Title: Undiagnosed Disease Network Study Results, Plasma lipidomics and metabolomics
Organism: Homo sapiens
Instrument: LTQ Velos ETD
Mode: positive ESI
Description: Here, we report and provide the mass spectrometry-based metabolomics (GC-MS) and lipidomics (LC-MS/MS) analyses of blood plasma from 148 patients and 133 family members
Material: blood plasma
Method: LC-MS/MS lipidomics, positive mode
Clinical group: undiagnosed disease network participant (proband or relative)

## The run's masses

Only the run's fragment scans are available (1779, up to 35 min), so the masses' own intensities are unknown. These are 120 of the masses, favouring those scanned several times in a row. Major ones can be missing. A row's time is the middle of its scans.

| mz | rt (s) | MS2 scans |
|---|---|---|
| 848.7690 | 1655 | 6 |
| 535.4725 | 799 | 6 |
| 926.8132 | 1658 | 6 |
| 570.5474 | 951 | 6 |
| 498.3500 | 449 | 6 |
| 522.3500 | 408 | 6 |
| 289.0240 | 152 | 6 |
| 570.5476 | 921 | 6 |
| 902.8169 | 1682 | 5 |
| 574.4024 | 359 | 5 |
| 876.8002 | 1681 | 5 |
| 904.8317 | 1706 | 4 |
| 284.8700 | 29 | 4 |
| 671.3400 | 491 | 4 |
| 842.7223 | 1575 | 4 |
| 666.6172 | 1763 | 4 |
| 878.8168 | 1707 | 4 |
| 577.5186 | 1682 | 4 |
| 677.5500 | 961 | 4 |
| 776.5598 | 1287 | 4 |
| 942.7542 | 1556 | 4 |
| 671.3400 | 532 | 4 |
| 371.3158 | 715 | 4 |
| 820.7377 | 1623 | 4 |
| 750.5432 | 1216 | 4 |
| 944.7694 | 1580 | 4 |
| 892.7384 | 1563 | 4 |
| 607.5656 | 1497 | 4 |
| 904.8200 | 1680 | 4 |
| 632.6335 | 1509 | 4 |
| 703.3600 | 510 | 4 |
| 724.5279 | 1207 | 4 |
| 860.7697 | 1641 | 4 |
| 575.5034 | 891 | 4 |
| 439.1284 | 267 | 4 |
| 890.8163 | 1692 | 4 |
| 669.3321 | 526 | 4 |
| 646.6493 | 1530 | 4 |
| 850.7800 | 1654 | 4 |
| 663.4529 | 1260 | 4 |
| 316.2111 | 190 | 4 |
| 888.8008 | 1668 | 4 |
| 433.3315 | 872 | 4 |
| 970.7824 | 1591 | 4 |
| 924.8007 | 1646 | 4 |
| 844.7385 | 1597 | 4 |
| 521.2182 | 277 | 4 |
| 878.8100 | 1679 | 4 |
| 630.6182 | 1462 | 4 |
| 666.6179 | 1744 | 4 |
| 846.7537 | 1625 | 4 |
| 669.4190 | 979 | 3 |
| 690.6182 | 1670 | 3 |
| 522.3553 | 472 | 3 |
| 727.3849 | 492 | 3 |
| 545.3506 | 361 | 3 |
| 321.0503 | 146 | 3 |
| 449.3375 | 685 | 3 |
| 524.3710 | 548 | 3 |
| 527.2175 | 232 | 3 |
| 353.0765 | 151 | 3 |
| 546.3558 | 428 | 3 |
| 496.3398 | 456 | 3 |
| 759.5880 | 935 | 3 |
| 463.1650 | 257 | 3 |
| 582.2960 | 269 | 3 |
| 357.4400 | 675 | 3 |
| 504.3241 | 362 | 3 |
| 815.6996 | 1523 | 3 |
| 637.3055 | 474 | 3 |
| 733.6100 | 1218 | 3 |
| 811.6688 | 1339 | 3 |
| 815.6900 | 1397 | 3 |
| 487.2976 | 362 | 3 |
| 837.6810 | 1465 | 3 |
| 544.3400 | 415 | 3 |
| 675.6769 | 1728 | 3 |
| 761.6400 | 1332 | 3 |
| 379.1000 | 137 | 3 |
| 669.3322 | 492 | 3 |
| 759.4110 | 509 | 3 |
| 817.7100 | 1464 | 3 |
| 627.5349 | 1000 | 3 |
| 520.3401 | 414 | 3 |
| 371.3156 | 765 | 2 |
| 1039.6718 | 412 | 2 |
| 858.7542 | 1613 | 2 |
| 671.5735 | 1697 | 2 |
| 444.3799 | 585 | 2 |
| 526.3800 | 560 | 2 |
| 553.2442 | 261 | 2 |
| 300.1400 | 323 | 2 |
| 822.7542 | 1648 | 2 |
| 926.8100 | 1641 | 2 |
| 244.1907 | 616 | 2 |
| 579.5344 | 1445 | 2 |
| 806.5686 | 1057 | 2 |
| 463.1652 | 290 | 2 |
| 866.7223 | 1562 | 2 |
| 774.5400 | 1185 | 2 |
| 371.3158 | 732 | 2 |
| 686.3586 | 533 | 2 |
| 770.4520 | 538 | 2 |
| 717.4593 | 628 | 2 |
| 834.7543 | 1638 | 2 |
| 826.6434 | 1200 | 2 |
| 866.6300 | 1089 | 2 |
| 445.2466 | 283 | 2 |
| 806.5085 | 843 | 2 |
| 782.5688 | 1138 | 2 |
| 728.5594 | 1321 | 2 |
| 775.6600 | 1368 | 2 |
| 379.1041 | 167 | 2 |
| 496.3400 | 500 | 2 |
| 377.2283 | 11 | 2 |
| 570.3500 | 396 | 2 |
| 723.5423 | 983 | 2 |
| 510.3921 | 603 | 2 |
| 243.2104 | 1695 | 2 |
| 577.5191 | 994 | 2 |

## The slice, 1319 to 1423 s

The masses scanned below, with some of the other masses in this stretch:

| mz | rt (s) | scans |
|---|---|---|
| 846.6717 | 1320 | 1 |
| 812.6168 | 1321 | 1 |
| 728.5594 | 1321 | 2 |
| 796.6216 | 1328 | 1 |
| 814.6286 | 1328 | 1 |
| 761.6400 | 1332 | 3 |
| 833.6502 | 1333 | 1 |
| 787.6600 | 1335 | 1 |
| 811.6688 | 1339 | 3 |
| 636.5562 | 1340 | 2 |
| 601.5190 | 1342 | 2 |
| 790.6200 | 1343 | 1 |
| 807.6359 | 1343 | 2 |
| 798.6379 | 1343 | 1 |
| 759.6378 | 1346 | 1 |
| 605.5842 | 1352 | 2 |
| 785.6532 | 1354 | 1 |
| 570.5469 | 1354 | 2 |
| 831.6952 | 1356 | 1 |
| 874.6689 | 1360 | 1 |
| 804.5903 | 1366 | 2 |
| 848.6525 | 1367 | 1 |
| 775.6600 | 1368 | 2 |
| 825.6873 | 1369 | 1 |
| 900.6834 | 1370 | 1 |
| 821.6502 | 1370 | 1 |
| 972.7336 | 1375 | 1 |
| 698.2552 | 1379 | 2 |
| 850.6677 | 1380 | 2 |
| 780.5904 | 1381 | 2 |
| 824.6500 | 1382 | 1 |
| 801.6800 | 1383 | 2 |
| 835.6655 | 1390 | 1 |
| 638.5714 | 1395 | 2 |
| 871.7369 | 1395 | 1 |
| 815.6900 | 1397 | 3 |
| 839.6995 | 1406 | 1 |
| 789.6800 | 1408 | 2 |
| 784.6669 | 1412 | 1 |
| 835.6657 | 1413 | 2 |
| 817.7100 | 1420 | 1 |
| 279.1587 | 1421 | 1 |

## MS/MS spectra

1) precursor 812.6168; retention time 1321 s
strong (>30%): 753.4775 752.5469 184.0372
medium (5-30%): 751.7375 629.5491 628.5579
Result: Ion formula probably C46H87NO8P+. Much of the strong signal is not assigned to this ion.

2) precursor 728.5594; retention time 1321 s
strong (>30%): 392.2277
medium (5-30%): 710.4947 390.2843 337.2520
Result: Ion formula probably C41H79NO7P+. A better scan would help confirm this. Estimated probability 0.81.
Annotated peaks: 337.2520: C24H33O+

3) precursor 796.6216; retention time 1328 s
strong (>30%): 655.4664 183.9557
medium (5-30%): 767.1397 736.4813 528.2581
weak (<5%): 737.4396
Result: Ion formula probably C46H87NO7P+. A better scan would help confirm this. Estimated probability 0.70.

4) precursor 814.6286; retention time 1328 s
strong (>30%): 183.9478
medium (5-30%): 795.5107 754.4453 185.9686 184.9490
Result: Ion formula probably C46H89NO8P+. A better scan would help confirm this. Much of the strong signal is not assigned to this ion.

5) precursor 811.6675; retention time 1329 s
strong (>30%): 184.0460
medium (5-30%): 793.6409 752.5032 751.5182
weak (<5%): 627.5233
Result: Ion formula probably C47H92N2O6P+. A better scan would help confirm this. Much of the strong signal is not assigned to this ion.

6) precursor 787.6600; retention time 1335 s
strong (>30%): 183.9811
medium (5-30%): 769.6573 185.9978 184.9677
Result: Ion formula probably C45H90N2O6P+. What was isolated is the M+2 isotope of that ion.

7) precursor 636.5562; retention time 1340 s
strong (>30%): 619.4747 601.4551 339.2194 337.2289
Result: Ion formula probably C39H74NO5+. A better scan would help confirm this. Much of the strong signal is not assigned to this ion.

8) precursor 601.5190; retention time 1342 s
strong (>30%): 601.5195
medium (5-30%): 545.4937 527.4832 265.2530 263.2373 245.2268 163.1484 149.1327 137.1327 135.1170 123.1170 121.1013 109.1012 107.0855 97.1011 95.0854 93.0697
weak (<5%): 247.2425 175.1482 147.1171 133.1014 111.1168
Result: Ion formula probably C39H69O4+. Estimated probability 0.85.
Annotated peaks: 601.5195: precursor; 545.4937: C36H65O3+ (loss of C3H4O); 527.4832: C36H63O2+ (loss of C3H6O2); 265.2530: C18H33O+; 263.2373: C18H31O+; 247.2425: C18H31+; 245.2268: C18H29+; 175.1482: C13H19+; 163.1484: C12H19+; 149.1327: C11H17+; 147.1171: C11H15+; 137.1327: C10H17+; 135.1170: C10H15+; 133.1014: C10H13+; 123.1170: C9H15+; 121.1013: C9H13+; 111.1168: C8H15+; 109.1012: C8H13+; 107.0855: C8H11+; 97.1011: C7H13+; 95.0854: C7H11+; 93.0697: C7H9+

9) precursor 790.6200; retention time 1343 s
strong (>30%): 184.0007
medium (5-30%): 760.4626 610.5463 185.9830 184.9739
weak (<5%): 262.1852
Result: Ion formula probably C47H84NO8+.
Annotated peaks: 184.0007: C7H4O6+•

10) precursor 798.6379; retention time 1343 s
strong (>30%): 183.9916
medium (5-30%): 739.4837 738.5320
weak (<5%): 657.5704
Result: Ion formula probably C46H89NO7P+. A better scan would help confirm this. Estimated probability 0.77.
Annotated peaks: 183.9916: C7H5O4P+•

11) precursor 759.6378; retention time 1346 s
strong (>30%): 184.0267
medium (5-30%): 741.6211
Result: Ion formula probably C43H88N2O6P+. A better scan would help confirm this.

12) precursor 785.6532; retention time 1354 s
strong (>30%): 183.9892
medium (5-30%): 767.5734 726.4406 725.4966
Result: Ion formula probably C45H90N2O6P+. A better scan would help confirm this.

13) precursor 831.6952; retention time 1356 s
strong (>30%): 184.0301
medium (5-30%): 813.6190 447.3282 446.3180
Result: Ion formula probably C47H96N2O7P+. A better scan would help confirm this.

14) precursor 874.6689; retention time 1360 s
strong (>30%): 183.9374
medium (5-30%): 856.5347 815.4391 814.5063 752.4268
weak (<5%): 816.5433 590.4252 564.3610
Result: Composition C52H93NO7P+; not identified further. A better scan would help confirm this. Much of the strong signal is not assigned to this ion.

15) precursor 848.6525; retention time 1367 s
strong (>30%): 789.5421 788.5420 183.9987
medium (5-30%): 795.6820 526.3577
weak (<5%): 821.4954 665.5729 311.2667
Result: Ion formula probably C50H91NO7P+. A better scan would help confirm this. Much of the strong signal is not assigned to this ion.

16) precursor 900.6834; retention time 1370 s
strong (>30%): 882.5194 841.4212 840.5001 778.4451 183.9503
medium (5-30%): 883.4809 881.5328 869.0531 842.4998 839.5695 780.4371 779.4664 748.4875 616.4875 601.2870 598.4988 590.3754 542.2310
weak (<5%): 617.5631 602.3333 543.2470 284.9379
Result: Ion formula probably C54H95NO7P+. A better scan would help confirm this. Much of the strong signal is not assigned to this ion.

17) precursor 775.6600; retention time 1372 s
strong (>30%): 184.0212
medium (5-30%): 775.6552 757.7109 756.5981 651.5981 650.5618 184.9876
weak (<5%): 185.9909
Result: Ion formula probably C44H90N2O6P+. What was isolated is the M+2 isotope of that ion.

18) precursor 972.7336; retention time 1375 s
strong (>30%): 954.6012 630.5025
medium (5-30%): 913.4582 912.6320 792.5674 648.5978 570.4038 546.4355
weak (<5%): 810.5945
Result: Composition C54H102NO13+; not identified further. A better scan would help confirm this.

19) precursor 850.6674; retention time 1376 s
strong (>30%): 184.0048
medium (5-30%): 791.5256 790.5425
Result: Composition C50H93NO7P+; not identified further. A better scan would help confirm this. Much of the strong signal is not assigned to this ion.

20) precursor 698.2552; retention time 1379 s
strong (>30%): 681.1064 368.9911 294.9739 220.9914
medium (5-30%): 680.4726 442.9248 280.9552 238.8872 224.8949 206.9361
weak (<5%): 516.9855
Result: Reads as siloxane background ion. A better scan would help confirm this. Estimated probability 0.93.

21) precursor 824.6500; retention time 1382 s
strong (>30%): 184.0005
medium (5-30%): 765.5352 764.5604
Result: C48H91NO7P+; most likely C48H90NO7P as [M+H]+. No structure assigned. A better scan would help confirm this. Estimated probability 0.74.
Annotated peaks: 184.0005: C3H7NO6P+

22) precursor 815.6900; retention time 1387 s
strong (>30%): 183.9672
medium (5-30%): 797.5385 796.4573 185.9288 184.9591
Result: Ion formula probably C47H94N2O6P+. What was isolated is the M+2 isotope of that ion.

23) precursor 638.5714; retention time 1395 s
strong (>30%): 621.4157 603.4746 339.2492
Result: Composition C39H76NO5+; not identified further. A better scan would help confirm this. Much of the strong signal is not assigned to this ion.

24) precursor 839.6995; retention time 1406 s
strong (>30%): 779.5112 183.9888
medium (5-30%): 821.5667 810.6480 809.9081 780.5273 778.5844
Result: Tentatively the lipid SM 44:3;O2 (C49H95N2O6P, [M+H]+). A better scan would help confirm this. Estimated probability 0.69.

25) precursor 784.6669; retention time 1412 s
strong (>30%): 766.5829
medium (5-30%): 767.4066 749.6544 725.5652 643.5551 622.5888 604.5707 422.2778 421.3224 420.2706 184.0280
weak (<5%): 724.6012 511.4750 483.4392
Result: Ion formula probably C46H90NO8+. A better scan would help confirm this.

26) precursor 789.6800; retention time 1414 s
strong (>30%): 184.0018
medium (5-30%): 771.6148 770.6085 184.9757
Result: Ion formula probably C45H94N2O6P+. A better scan would help confirm this.

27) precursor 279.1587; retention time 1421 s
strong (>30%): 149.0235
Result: C16H23O4+; most likely C16H22O4 as [M+H]+. No structure assigned. Estimated probability 0.83. Likely class: Benzene and substituted derivatives.
Annotated peaks: 149.0235: C8H5O3+
Possible structures for C16H22O4 [M+H]+ (probability): Dibutyl phthalate, CCCCOC(=O)c1ccccc1C(=O)OCCCC, p=0.27; Diisobutyl phthalate, CC(C)COC(=O)c1ccccc1C(=O)OCC(C)C, p=0.06; Octyl hydrogen phthalate, CCCCCCCCOC(=O)c1ccccc1C(=O)O, p=0.06; other, p=0.61

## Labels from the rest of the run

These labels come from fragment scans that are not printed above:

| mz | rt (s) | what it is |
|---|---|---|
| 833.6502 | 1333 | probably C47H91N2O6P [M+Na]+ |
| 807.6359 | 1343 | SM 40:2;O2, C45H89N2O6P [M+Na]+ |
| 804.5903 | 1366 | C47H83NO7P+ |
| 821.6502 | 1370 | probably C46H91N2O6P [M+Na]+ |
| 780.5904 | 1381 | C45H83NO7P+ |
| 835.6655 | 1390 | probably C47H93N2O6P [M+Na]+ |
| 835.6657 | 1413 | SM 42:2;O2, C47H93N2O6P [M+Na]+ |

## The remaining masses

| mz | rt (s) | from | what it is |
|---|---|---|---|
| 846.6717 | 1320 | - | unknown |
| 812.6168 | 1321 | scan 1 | tentatively C46H87NO8P+ (the spectrum may be mixed) |
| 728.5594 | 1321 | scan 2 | tentatively C41H79NO7P+ |
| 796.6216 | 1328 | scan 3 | tentatively C46H87NO7P+ |
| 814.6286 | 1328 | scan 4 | tentatively C46H89NO8P+ (the spectrum may be mixed) |
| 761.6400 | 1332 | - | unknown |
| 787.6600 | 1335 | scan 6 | perhaps an isotope peak of C45H90N2O6P+ |
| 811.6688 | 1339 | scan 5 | tentatively C47H92N2O6P+ (the spectrum may be mixed) |
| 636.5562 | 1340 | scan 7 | tentatively C39H74NO5+ (the spectrum may be mixed) |
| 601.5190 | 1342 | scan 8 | tentatively C39H69O4+ |
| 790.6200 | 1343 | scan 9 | tentatively C47H84NO8+ |
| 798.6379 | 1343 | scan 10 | tentatively C46H89NO7P+ |
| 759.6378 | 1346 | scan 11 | tentatively C43H88N2O6P+ |
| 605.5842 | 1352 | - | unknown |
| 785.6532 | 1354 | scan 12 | tentatively C45H90N2O6P+ |
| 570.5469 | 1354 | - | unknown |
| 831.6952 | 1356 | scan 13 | tentatively C47H96N2O7P+ |
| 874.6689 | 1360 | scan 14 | probably C52H93NO7P+ (the spectrum may be mixed) |
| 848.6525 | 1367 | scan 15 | tentatively C50H91NO7P+ (the spectrum may be mixed) |
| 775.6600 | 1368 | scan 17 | perhaps an isotope peak of C44H90N2O6P+ |
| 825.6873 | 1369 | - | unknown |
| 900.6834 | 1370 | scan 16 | tentatively C54H95NO7P+ (the spectrum may be mixed) |
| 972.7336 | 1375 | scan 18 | probably C54H102NO13+ |
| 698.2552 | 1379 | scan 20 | probably a siloxane background ion |
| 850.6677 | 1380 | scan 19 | probably C50H93NO7P+ (the spectrum may be mixed) |
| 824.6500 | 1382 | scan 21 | probably C48H90NO7P [M+H]+ |
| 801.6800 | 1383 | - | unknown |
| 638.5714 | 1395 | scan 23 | probably C39H76NO5+ (the spectrum may be mixed) |
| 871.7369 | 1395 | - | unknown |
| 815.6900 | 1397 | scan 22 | perhaps an isotope peak of C47H94N2O6P+ |
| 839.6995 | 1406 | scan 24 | tentatively SM 44:3;O2, C49H95N2O6P [M+H]+ |
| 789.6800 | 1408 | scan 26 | tentatively C45H94N2O6P+ |
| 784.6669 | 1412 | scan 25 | tentatively C46H90NO8+ |
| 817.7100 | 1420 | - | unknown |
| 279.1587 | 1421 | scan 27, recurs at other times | probably C16H22O4 [M+H]+ (perhaps background, or a peak's tail) |